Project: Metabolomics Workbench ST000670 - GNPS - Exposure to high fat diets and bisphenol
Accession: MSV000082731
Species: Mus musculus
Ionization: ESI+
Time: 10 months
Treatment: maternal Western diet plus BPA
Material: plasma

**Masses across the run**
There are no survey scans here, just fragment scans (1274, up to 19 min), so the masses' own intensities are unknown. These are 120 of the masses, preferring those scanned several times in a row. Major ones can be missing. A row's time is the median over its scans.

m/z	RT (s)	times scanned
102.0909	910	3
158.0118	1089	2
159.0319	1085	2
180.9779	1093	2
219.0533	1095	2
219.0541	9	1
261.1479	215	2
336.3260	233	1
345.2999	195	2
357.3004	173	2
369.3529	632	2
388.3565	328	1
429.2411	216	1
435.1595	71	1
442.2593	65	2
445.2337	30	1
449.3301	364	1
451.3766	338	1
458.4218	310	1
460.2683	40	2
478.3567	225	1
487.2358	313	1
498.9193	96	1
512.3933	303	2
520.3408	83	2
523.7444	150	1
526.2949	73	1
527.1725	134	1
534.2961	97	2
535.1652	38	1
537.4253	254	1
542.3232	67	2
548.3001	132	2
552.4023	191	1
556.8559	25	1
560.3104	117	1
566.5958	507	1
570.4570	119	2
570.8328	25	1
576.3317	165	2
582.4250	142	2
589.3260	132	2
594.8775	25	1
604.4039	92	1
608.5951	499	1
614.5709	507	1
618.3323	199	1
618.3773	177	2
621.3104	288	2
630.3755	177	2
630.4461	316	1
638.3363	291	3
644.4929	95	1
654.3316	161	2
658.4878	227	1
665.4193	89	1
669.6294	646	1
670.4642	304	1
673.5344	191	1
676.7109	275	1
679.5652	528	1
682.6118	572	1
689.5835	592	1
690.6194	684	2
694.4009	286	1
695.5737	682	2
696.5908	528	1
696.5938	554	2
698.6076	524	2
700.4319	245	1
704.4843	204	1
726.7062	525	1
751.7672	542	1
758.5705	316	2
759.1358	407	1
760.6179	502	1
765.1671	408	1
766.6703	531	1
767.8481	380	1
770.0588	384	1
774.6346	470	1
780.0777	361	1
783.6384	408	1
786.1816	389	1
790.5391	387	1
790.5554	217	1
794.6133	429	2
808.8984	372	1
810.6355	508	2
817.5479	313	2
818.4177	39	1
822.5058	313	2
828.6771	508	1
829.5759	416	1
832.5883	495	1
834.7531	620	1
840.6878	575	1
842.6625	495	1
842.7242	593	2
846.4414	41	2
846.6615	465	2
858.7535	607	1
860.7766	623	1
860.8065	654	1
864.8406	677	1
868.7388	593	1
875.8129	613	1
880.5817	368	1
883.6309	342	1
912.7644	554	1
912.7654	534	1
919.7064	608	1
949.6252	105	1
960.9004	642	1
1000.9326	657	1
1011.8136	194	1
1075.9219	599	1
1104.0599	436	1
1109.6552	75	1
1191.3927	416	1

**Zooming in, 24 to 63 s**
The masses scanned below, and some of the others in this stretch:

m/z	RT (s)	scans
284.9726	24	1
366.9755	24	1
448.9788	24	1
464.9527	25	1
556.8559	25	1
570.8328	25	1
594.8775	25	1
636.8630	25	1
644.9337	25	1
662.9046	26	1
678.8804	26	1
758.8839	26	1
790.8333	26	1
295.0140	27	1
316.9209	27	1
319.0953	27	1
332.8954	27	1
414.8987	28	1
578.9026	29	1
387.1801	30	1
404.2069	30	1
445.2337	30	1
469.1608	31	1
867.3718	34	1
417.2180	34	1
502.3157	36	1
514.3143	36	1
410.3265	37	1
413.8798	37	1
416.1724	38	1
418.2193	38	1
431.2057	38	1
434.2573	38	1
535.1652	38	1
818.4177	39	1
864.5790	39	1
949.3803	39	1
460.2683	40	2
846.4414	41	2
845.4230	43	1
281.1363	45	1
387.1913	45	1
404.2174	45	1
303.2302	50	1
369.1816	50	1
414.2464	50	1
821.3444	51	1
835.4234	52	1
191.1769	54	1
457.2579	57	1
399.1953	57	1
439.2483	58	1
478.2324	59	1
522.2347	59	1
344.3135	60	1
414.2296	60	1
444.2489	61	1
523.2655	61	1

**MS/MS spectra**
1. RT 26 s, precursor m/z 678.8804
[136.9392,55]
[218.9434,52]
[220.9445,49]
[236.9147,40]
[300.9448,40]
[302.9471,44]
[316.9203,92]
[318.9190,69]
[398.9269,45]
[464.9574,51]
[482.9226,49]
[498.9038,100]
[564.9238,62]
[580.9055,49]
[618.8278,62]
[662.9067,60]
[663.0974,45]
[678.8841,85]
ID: Reads as inorganic or metal-containing ion. A better scan would help confirm this.

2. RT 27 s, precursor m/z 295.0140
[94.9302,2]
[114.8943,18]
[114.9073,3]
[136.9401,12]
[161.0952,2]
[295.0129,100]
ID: Reads as inorganic or metal-containing ion. A better scan would help confirm this.

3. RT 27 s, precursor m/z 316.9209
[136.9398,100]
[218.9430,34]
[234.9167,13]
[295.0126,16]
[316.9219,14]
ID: Probably not a sample metabolite as such: salt cluster ion, C4H9O8PNaK2+.

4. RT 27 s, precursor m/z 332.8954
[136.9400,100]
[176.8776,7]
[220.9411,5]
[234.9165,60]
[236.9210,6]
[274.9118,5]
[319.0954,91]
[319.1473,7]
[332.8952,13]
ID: Reads as inorganic or metal-containing ion.

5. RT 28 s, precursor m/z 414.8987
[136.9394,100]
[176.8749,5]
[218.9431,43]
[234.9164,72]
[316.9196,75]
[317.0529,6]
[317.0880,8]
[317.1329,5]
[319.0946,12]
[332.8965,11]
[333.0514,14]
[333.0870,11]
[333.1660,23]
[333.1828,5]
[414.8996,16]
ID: Reads as inorganic or metal-containing ion.

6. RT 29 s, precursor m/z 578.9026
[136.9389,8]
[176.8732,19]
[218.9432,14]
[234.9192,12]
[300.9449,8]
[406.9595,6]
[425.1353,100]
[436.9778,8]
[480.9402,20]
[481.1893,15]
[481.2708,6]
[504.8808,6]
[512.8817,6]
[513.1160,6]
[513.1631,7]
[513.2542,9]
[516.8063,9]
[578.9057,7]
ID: Reads as inorganic or metal-containing ion. A better scan would help confirm this.

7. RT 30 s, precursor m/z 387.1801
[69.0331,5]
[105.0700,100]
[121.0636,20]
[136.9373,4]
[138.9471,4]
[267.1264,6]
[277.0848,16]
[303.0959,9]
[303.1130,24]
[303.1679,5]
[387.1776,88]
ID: Best ion formula, uncertain: C22H27O6+.
Candidates for C22H26O6 [M+H]+, with the chance of each:
Cc1ccc(C2OC3COC(c4ccc(C)cc4)OC3C(C(O)CO)O2)cc1, p=0.43
other, p=0.57
Assigned peaks:
m/z 387.1776 C22H27O6+ precursor
m/z 121.0636 C8H9O+
m/z 105.0700 C8H9+
m/z 69.0331 C4H5O+

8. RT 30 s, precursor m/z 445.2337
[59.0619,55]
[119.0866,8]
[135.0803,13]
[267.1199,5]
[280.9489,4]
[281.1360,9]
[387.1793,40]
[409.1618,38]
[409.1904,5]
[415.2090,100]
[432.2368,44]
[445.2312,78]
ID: Composition C24H33N2O6+; not identified further. This ion alone may not settle the call.

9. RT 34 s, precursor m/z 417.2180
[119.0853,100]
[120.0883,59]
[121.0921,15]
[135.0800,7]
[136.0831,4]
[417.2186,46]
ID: Tentative formulas, best first: C26H29N2O3+, score 0.55. If right, neutral C26H28N2O3, [M+H]+. If C26H29N2O3+: fragments: 135.0800 C9H11O+, 119.0853 C9H11+.

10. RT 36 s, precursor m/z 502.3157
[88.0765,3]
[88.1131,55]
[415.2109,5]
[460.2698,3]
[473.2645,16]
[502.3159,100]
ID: Low-mass fragments fit 88.1131 C5H14N+, 88.0765 C4H10NO+. Tentative formulas, best first: C29H44NO6+, score 0.24; C22H49NO9P+, score 0.13.

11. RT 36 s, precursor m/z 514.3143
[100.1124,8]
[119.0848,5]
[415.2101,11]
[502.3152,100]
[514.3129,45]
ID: Low-mass fragments fit 100.1124 C6H14N+. Tentative formulas, best first: C23H49NO9P+, score 0.30; C30H44NO6+, score 0.14; C28H45NNaO6+, score 0.10.

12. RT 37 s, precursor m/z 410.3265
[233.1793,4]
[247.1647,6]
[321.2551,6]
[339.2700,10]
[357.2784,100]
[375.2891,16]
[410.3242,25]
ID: ChenoDeoxyCholic acid, CC(CCC(=O)O)C1CCC2C3C(O)CC4CC(O)CCC4(C)C3CCC12C or a close isomer (C24H40O4, [M+NH4]+). Likely class: Steroids and steroid derivatives.
Assigned peaks:
m/z 410.3242 C24H44NO4+ precursor
m/z 375.2891 C24H39O3+ (loss of H2O + NH3)
m/z 357.2784 C24H37O2+ (loss of 2 H2O + NH3)
m/z 339.2700 C24H35O+
m/z 321.2551 C24H33+

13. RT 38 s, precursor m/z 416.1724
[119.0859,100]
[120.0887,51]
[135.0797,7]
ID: Low-mass fragments fit 119.0859 C9H11+.

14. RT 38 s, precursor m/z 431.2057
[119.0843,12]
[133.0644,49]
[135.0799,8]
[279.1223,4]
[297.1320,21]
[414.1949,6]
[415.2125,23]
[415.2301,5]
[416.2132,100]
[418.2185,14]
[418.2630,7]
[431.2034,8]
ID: Composition C24H31O7+; not identified further. A better scan would help confirm this. Much of the strong signal is not assigned to this ion.

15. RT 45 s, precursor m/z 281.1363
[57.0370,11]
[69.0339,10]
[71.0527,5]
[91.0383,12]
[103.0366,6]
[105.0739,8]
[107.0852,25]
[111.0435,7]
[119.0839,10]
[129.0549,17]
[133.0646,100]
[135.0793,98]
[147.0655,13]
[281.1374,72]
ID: Composition C15H21O5+; not identified further.
Assigned peaks:
m/z 281.1374 C15H21O5+ precursor
m/z 147.0655 C6H11O4+
m/z 135.0793 C9H11O+
m/z 133.0646 C9H9O+
m/z 129.0549 C6H9O3+
m/z 111.0435 C6H7O2+
m/z 107.0852 C8H11+
m/z 91.0383 C3H7O3+
m/z 69.0339 C4H5O+

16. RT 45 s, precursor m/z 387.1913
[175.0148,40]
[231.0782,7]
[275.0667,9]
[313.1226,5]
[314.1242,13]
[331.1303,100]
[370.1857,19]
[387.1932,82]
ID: Best ion formula, uncertain: C21H27N2O5+. This ion alone may not settle the call.
Assigned peaks:
m/z 387.1932 C21H27N2O5+ precursor
m/z 331.1303 C17H19N2O5+ (loss of C4H8)
m/z 275.0667 C13H11N2O5+
m/z 231.0782 C12H11N2O3+

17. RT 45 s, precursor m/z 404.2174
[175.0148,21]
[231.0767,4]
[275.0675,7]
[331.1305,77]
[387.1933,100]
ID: Tentative formulas, best first: C21H30N3O5+, score 0.68. If C21H30N3O5+: assigned ions: 387.1933 C21H27N2O5+, 331.1305 C17H19N2O5+, 275.0675 C13H11N2O5+, 231.0767 C12H11N2O3+.

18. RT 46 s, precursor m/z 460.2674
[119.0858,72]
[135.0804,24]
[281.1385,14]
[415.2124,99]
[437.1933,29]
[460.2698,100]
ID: Best ion formula, uncertain: C26H38NO6+.
Assigned peaks:
m/z 460.2698 C26H38NO6+ precursor
m/z 415.2124 C24H31O6+ (loss of C2H7N)
m/z 281.1385 C15H21O5+
m/z 135.0804 C9H11O+
m/z 119.0858 C9H11+

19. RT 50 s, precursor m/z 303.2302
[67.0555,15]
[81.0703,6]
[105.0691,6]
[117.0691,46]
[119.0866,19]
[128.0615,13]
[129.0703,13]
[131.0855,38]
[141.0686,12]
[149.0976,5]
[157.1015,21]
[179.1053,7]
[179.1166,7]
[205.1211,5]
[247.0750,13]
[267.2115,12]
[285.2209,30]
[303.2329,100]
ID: Composition C20H31O2+; not identified further.
Assigned peaks:
m/z 303.2329 C20H31O2+ precursor
m/z 285.2209 C20H29O+ (loss of H2O)
m/z 267.2115 C20H27+ (loss of 2 H2O)
m/z 205.1211 C13H17O2+ (loss of C7H14)
m/z 179.1053 C11H15O2+
m/z 157.1015 C12H13+
m/z 141.0686 C11H9+
m/z 131.0855 C10H11+
m/z 129.0703 C10H9+
m/z 119.0866 C9H11+
m/z 117.0691 C9H9+
m/z 105.0691 C8H9+
m/z 81.0703 C6H9+
m/z 67.0555 C5H7+

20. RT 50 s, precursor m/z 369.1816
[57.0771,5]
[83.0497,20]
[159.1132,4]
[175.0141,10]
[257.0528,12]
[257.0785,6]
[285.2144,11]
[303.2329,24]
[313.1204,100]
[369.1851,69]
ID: Neutral losses: C4H8 to 313.1204. Tentative formulas, best first: C21H25N2O4+, score 0.41.

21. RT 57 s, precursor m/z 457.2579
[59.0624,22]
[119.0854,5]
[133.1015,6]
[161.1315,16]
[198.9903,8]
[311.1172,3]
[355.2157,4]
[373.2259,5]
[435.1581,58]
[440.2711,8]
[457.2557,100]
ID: Low-mass fragments fit 133.1015 C10H13+, 119.0854 C9H11+.

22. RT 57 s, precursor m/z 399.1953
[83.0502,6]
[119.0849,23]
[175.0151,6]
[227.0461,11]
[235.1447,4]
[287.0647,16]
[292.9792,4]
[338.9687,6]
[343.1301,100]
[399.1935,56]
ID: Neutral losses: C4H8 to 343.1301. Low-mass fragments fit 83.0502 C5H7O+.

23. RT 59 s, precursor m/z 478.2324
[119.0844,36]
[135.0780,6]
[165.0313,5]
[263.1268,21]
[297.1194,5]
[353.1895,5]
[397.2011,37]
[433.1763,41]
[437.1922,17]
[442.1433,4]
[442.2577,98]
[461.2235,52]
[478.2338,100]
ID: Neutral losses: HCl to 442.2577, C2H7N to 433.1763.

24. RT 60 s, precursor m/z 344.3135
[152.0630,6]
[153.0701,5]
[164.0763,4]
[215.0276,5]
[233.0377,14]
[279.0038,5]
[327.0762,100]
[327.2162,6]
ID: Best ion formula, uncertain: C20H42NO3+. A better scan would help confirm this. Much of the strong signal is not assigned to this ion.

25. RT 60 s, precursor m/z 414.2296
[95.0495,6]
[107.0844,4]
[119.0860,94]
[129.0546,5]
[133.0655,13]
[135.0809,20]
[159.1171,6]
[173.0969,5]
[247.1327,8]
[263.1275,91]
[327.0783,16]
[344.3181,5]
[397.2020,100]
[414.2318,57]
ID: Neutral losses: NH3 to 397.2020. Tentative formulas, best first: C24H32NO5+, score 0.58. If right, neutral C24H28O5, [M+NH4]+. If C24H32NO5+: assigned ions: 397.2020 C24H29O5+, 263.1275 C15H19O4+, 247.1327 C15H19O3+, 173.0969 C12H13O+, 159.1171 C12H15+, 135.0809 C9H11O+, 133.0655 C9H9O+, 129.0546 C6H9O3+, 119.0860 C9H11+, 107.0844 C8H11+, 95.0495 C6H7O+. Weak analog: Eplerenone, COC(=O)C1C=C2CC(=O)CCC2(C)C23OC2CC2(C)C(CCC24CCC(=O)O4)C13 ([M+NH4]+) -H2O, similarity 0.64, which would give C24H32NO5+.

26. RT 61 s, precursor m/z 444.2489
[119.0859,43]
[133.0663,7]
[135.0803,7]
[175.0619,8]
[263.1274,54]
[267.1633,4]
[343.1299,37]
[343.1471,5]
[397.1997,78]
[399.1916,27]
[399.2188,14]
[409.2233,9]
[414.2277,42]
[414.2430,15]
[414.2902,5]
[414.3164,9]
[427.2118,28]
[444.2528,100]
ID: Neutral losses: C2H7N to 399.1916. Low-mass fragments fit 119.0859 C9H11+.

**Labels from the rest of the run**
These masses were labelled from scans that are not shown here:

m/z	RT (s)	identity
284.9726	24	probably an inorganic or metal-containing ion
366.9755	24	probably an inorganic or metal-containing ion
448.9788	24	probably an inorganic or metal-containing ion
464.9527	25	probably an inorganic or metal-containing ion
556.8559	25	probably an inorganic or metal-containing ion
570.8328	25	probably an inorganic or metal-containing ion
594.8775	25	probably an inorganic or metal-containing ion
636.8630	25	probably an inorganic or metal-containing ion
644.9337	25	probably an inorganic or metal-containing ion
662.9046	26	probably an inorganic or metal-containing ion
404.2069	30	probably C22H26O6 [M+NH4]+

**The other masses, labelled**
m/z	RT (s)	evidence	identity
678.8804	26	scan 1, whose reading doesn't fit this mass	unassigned
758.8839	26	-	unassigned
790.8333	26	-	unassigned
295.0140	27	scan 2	probably an inorganic or metal-containing ion
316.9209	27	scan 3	probably a salt cluster ion
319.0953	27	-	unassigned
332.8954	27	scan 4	probably an inorganic or metal-containing ion
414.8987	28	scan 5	probably an inorganic or metal-containing ion
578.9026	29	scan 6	probably an inorganic or metal-containing ion
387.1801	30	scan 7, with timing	probably [M+H]+ of the molecule that gives 404.2069 (C22H26O6)
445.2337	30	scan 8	probably C24H33N2O6+
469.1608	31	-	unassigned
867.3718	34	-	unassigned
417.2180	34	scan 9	unassigned
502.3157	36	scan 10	unassigned
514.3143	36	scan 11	unassigned
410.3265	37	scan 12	ChenoDeoxyCholic acid or an isomer, C24H40O4 [M+NH4]+
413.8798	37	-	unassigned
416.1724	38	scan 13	unassigned
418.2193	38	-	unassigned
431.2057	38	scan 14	probably C24H31O7+ (the spectrum may be mixed)
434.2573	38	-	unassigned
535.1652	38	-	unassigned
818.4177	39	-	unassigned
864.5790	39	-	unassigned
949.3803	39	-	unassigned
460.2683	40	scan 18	tentatively C26H38NO6+
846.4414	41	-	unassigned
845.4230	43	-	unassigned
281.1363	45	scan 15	C15H21O5+
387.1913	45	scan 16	tentatively C21H27N2O5+
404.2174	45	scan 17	unassigned
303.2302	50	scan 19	C20H31O2+
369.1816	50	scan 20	unassigned
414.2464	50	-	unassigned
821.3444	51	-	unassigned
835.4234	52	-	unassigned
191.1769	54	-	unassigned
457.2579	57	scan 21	unassigned
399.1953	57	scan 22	unassigned
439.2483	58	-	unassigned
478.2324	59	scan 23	unassigned
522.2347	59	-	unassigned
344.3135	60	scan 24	tentatively C20H42NO3+ (the spectrum may be mixed)
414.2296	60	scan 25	unassigned
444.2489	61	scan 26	unassigned
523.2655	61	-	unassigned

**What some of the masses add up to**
- At 30 s, 2 masses probably come from one molecule, C22H26O6: 404.2069 [M+NH4]+ and 387.1801 [M+H]+.